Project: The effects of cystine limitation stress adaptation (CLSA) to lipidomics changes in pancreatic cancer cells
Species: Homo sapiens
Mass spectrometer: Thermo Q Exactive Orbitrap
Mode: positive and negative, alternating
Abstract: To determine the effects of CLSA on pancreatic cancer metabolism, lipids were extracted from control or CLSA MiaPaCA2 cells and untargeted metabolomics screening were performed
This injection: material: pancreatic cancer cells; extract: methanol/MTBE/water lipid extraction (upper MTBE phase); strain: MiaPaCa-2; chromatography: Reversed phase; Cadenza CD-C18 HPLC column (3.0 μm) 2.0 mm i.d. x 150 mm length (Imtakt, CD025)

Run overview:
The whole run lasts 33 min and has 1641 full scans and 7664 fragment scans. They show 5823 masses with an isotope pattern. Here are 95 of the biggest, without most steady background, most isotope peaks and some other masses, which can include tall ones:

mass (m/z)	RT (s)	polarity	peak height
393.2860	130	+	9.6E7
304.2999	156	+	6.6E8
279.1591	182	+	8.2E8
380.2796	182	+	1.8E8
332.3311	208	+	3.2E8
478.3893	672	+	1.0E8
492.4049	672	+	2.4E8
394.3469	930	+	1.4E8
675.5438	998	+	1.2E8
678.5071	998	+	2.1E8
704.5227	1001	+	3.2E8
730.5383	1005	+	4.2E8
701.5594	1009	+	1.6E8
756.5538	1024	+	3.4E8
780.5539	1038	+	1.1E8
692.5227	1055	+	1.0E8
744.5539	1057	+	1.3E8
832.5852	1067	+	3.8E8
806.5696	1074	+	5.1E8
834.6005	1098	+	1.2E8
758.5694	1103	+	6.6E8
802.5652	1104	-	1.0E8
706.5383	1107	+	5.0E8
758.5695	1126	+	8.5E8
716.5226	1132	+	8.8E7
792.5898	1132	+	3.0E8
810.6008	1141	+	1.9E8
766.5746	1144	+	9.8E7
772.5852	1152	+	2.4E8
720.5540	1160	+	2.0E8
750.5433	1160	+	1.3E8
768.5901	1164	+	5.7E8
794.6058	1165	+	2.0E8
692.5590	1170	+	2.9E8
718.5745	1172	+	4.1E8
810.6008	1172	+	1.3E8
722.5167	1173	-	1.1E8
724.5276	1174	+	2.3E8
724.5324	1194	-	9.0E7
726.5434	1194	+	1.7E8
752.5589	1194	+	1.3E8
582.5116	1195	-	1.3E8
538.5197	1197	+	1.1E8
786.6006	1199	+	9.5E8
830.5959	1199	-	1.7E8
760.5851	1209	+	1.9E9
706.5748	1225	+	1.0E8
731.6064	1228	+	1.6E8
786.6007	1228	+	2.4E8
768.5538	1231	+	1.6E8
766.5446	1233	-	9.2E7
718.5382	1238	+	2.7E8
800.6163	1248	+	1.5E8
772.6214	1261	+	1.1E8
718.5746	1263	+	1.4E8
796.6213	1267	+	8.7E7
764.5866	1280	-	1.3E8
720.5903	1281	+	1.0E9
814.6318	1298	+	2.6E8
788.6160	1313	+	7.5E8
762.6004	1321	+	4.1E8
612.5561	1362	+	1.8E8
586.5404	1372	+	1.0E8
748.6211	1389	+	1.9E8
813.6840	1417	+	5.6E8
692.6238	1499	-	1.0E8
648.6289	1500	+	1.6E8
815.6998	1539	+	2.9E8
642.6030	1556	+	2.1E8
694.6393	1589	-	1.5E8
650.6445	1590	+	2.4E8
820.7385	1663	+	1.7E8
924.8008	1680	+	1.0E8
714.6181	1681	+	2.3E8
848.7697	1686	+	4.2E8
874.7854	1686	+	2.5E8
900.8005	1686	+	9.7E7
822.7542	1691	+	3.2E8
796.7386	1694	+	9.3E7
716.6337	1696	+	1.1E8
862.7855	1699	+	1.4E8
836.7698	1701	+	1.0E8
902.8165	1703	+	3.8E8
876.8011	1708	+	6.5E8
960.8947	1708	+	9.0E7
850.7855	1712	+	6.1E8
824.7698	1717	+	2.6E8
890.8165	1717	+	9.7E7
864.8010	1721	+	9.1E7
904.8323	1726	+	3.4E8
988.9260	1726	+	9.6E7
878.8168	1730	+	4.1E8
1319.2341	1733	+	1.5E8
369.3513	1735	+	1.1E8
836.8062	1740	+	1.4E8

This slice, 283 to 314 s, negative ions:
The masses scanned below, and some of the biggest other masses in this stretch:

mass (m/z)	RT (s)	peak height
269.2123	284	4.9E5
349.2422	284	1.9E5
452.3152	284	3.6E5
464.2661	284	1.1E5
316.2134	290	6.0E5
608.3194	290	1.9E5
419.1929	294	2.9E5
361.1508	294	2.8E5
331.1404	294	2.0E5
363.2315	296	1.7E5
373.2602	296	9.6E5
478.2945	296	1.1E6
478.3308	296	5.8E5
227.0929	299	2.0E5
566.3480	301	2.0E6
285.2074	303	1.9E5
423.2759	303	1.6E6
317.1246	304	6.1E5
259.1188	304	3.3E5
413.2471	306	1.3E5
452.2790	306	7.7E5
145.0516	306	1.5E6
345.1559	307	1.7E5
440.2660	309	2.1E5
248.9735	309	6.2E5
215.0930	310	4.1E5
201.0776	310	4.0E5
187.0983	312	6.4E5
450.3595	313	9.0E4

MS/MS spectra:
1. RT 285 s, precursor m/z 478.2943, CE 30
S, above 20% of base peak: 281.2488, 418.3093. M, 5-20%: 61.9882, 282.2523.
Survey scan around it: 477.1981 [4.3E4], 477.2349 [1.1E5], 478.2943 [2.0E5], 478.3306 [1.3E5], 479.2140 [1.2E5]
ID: Lipid: LPE 18:1 (C23H46NO7P, [M-H]-).
Peak formulas, by exact mass: 281.2488 C18H33O2-

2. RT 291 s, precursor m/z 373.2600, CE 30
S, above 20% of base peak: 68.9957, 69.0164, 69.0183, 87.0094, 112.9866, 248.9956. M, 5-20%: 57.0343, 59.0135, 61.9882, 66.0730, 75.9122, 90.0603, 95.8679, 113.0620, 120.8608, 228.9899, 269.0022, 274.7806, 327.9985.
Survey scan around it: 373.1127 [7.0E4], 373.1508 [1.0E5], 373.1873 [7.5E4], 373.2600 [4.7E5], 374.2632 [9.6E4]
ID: Tentative composition C20H37O6-. Some main peaks are unassigned, so the spectrum may be mixed.

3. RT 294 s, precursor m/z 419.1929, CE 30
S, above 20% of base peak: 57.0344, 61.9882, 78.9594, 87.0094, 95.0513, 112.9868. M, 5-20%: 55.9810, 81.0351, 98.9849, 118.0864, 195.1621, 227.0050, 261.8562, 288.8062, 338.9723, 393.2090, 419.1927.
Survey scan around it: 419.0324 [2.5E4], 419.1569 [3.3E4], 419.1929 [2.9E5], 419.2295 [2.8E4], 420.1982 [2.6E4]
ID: Low-mass fragments fit 87.0094 C3H3O3-, 81.0351 C5H5O-, 57.0344 C3H5O-. No confident formula. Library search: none.

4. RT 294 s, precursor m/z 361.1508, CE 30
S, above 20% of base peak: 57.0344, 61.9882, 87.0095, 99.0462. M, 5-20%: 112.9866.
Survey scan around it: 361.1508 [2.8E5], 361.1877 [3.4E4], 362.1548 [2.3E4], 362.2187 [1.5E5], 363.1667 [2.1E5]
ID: Low-mass fragments fit 87.0095 C3H3O3-, 57.0344 C3H5O-. No confident formula. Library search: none.

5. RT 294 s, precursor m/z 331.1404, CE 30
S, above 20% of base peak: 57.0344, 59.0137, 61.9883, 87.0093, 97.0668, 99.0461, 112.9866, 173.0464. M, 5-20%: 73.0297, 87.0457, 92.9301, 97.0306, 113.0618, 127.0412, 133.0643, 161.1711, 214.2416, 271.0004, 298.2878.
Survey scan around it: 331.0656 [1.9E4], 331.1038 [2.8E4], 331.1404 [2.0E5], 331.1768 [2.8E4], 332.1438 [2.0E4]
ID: Low-mass fragments fit 97.0668 C6H9O-, 87.0457 C4H7O2-, 87.0093 C3H3O3-, 73.0297 C3H5O2-, 59.0137 C2H3O2-, 57.0344 C3H5O-. No confident formula. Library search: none.

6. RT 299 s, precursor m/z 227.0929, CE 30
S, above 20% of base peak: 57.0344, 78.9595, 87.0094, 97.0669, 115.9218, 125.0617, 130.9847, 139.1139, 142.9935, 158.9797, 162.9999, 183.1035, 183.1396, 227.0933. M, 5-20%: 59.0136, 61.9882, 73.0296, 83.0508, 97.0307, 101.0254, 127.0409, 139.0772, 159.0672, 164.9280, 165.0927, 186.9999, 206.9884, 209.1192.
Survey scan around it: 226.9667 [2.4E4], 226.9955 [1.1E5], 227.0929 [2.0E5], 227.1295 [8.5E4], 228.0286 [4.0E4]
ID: Tentative composition C11H15O5-. Another ion of the same compound would help confirm this. The spectrum may be mixed.

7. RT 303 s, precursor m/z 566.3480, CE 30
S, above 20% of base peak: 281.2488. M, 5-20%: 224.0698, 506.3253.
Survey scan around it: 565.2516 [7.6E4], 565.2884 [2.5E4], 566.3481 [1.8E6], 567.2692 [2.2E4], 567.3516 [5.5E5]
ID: LPC 18:1, C26H52NO7P, [M+HCOO]-; lysophosphatidylcholine by its class-specific fragments.
Peak formulas, by exact mass: 224.0698 C7H15NO5P-; 281.2488 C18H33O2-; 506.3253 C25H49NO7P- (C2H4O2 lost)

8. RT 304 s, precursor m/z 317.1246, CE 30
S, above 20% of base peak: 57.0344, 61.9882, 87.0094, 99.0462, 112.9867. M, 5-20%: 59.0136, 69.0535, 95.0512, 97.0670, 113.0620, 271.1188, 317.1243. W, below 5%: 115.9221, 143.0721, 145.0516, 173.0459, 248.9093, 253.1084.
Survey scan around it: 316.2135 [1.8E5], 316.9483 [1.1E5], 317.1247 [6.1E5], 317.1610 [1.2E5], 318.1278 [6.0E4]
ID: Tentative composition C14H21O8-. The call may need more than this one scan.

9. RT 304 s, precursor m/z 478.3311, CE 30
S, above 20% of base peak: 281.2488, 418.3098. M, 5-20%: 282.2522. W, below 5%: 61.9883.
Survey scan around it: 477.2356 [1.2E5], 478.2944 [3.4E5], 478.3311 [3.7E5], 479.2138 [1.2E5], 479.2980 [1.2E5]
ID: Tentative composition C24H49NO6P-. Class: Glycerophospholipids.
Peak formulas, by exact mass: 281.2488 C18H33O2-; 418.3098 C22H45NO4P- (C2H4O2 lost)

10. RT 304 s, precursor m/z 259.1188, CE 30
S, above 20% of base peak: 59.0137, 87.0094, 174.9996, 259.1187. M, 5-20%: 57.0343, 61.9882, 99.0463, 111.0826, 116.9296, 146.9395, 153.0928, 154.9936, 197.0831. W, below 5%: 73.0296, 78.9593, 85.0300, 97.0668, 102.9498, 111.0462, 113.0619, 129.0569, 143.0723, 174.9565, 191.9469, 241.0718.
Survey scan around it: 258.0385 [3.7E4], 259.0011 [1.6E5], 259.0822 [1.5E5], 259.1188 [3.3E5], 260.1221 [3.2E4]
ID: Tentative composition C12H19O6-. The spectrum may be mixed.
Peak formulas, by exact mass: 57.0343 C3H5O-; 59.0137 C2H3O2-; 87.0094 C3H3O3-; 111.0826 C7H11O-; 153.0928 C9H13O2-; 197.0831 C10H13O4- (C2H6O2 lost); 259.1187 C12H19O6- (precursor)

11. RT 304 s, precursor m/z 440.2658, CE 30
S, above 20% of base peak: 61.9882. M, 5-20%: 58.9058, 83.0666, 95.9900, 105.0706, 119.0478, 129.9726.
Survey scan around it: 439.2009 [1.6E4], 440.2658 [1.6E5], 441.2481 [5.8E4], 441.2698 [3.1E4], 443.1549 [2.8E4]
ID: Low-mass fragments fit 105.0706 C8H9-. Formula candidates: C23H38NO7- 0.66. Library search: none.

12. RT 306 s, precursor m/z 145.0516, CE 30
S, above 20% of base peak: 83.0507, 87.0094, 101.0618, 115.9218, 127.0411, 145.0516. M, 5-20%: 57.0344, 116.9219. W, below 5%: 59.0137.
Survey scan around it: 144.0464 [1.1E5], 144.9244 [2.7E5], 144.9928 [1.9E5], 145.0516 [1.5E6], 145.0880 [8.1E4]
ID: Tentative composition C6H9O4-.
Peak formulas, by exact mass: 57.0344 C3H5O- (C3H4O3 lost); 83.0507 C5H7O- (CH2O3 lost); 87.0094 C3H3O3- (C3H6O lost); 101.0618 C5H9O2- (CO2 lost); 127.0411 C6H7O3- (H2O lost); 145.0516 C6H9O4- (precursor)

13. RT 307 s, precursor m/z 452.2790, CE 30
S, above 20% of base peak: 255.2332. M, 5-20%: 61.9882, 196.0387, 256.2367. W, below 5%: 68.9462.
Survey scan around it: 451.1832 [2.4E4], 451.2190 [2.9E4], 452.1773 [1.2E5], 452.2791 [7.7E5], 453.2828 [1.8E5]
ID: Level 3: LPE 16:0 | C21H44NO7P | [M-H]-.
Peak formulas, by exact mass: 196.0387 C5H11NO5P-; 255.2332 C16H31O2-

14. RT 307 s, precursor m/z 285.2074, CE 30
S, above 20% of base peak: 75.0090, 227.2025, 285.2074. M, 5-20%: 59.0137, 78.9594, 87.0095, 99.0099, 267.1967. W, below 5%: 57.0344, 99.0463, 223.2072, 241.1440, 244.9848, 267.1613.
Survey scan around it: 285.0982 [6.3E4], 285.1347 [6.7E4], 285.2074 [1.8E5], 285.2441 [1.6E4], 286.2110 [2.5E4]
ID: Ion C16H29O4-, likely [M-H]- of C16H30O4; structure open.
Peak formulas, by exact mass: 59.0137 C2H3O2-; 75.0090 C2H3O3-; 87.0095 C3H3O3-; 227.2025 C14H27O2- (C2H2O2 lost); 267.1967 C16H27O3- (H2O lost); 285.2074 C16H29O4- (precursor)
Ranked candidates for C16H30O4 [M-H]-: 2-tetradecanoyloxyacetic acid, CCCCCCCCCCCCCC(=O)OCC(=O)O (0.44); (2-hydroxyacetyl) tetradecanoate, CCCCCCCCCCCCCC(=O)OC(=O)CO (0.04); not listed (0.52)

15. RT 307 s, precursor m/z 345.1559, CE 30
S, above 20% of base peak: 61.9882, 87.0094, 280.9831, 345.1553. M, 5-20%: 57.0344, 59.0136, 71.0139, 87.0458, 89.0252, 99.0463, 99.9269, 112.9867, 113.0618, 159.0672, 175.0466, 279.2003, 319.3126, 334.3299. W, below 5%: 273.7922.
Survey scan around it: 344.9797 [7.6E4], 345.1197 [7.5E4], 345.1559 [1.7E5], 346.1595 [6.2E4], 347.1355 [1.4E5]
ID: Tentative composition C16H25O8-. The call may need more than this one scan.
Peak formulas, by exact mass: 57.0344 C3H5O-; 59.0136 C2H3O2-; 71.0139 C3H3O2-; 87.0094 C3H3O3-; 87.0458 C4H7O2-; 89.0252 C3H5O3-; 113.0618 C6H9O2-; 159.0672 C7H11O4-; 345.1553 C16H25O8- (precursor)

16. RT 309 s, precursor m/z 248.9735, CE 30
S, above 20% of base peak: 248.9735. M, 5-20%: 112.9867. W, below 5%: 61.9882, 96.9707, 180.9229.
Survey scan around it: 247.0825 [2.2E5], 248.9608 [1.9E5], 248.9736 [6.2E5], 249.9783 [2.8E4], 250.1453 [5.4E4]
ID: Reads as inorganic or metal-containing ion.

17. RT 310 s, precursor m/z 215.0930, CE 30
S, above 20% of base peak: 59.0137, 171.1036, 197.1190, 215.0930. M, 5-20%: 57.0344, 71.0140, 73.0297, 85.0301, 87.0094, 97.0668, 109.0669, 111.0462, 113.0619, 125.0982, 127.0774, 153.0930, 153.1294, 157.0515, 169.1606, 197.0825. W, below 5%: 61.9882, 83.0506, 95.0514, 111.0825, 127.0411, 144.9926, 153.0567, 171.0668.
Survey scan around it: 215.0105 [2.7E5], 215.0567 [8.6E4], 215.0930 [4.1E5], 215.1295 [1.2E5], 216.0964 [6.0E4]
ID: Tentative composition C10H15O5-. The spectrum may be mixed.
Peak formulas, by exact mass: 57.0344 C3H5O-; 59.0137 C2H3O2-; 71.0140 C3H3O2-; 73.0297 C3H5O2-; 83.0506 C5H7O-; 85.0301 C4H5O2-; 87.0094 C3H3O3-; 97.0668 C6H9O-; 109.0669 C7H9O-; 111.0462 C6H7O2-; 111.0825 C7H11O-; 113.0619 C6H9O2-; 125.0982 C8H13O- (C2H2O4 lost); 127.0411 C6H7O3- (C4H8O2 lost); 127.0774 C7H11O2- (C3H4O3 lost); 153.0567 C8H9O3- (C2H6O2 lost); 153.0930 C9H13O2- (CH2O3 lost); 157.0515 C7H9O4- (C3H6O lost); 171.0668 C8H11O4- (C2H4O lost); 171.1036 C9H15O3- (CO2 lost); 197.0825 C10H13O4- (H2O lost); 215.0930 C10H15O5- (precursor)

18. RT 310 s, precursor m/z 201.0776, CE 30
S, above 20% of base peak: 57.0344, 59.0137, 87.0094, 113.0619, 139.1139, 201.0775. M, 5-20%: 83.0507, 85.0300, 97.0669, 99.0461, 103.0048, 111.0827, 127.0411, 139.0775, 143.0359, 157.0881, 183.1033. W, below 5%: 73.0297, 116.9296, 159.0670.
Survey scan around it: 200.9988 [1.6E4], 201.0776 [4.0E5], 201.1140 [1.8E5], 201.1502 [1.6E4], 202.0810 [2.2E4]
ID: Tentative composition C9H13O5-.
Peak formulas, by exact mass: 57.0344 C3H5O-; 59.0137 C2H3O2-; 83.0507 C5H7O-; 85.0300 C4H5O2-; 87.0094 C3H3O3-; 97.0669 C6H9O-; 99.0461 C5H7O2-; 127.0411 C6H7O3- (C3H6O2 lost); 139.0775 C8H11O2- (CH2O3 lost); 143.0359 C6H7O4- (C3H6O lost); 157.0881 C8H13O3- (CO2 lost); 201.0775 C9H13O5- (precursor)

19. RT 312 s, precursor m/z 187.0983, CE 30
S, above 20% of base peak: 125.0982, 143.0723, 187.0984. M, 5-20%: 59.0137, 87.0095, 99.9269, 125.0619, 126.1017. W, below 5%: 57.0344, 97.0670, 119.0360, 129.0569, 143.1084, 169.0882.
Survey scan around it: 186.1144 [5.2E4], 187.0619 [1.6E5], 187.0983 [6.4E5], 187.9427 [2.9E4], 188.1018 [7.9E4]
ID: Tentative composition C9H15O4-. The call may need more than this one scan.
Peak formulas, by exact mass: 59.0137 C2H3O2-; 87.0095 C3H3O3-; 119.0360 C4H7O4- (C5H8 lost); 125.0619 C7H9O2- (C2H6O2 lost); 125.0982 C8H13O- (CH2O3 lost); 143.0723 C7H11O3- (C2H4O lost); 143.1084 C8H15O2- (CO2 lost); 169.0882 C9H13O3- (H2O lost); 187.0984 C9H15O4- (precursor)

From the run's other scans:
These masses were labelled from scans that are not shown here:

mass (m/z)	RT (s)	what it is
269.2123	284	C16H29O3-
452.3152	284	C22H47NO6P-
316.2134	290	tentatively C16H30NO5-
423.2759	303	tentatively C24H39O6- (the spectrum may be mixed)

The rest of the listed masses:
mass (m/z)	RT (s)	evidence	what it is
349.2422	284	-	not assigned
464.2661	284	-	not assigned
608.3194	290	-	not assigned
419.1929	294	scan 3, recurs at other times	not assigned (perhaps background, or a peak's tail)
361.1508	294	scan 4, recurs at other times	not assigned (perhaps background, or a peak's tail)
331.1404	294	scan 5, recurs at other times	not assigned (perhaps background, or a peak's tail)
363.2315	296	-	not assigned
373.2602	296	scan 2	tentatively C20H37O6- (the spectrum may be mixed)
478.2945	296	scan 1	LPE 18:1, C23H46NO7P [M-H]-
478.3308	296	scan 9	tentatively C24H49NO6P-
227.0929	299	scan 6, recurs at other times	tentatively C11H15O5- (the spectrum may be mixed) (perhaps background, or a peak's tail)
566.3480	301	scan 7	LPC 18:1, C26H52NO7P [M+HCOO]-
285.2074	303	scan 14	probably C16H30O4 [M-H]-
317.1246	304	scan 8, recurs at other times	tentatively C14H21O8- (perhaps background, or a peak's tail)
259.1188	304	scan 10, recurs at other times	tentatively C12H19O6- (the spectrum may be mixed) (perhaps background, or a peak's tail)
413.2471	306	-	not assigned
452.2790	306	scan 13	LPE 16:0, C21H44NO7P [M-H]-
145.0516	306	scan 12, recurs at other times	tentatively C6H9O4- (perhaps background, or a peak's tail)
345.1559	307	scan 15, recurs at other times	tentatively C16H25O8- (perhaps background, or a peak's tail)
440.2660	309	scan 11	not assigned
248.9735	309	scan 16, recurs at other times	probably an inorganic or metal-containing ion (perhaps background, or a peak's tail)
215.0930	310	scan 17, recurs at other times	tentatively C10H15O5- (the spectrum may be mixed) (perhaps background, or a peak's tail)
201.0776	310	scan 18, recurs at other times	tentatively C9H13O5- (perhaps background, or a peak's tail)
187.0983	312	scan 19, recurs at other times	tentatively C9H15O4- (perhaps background, or a peak's tail)
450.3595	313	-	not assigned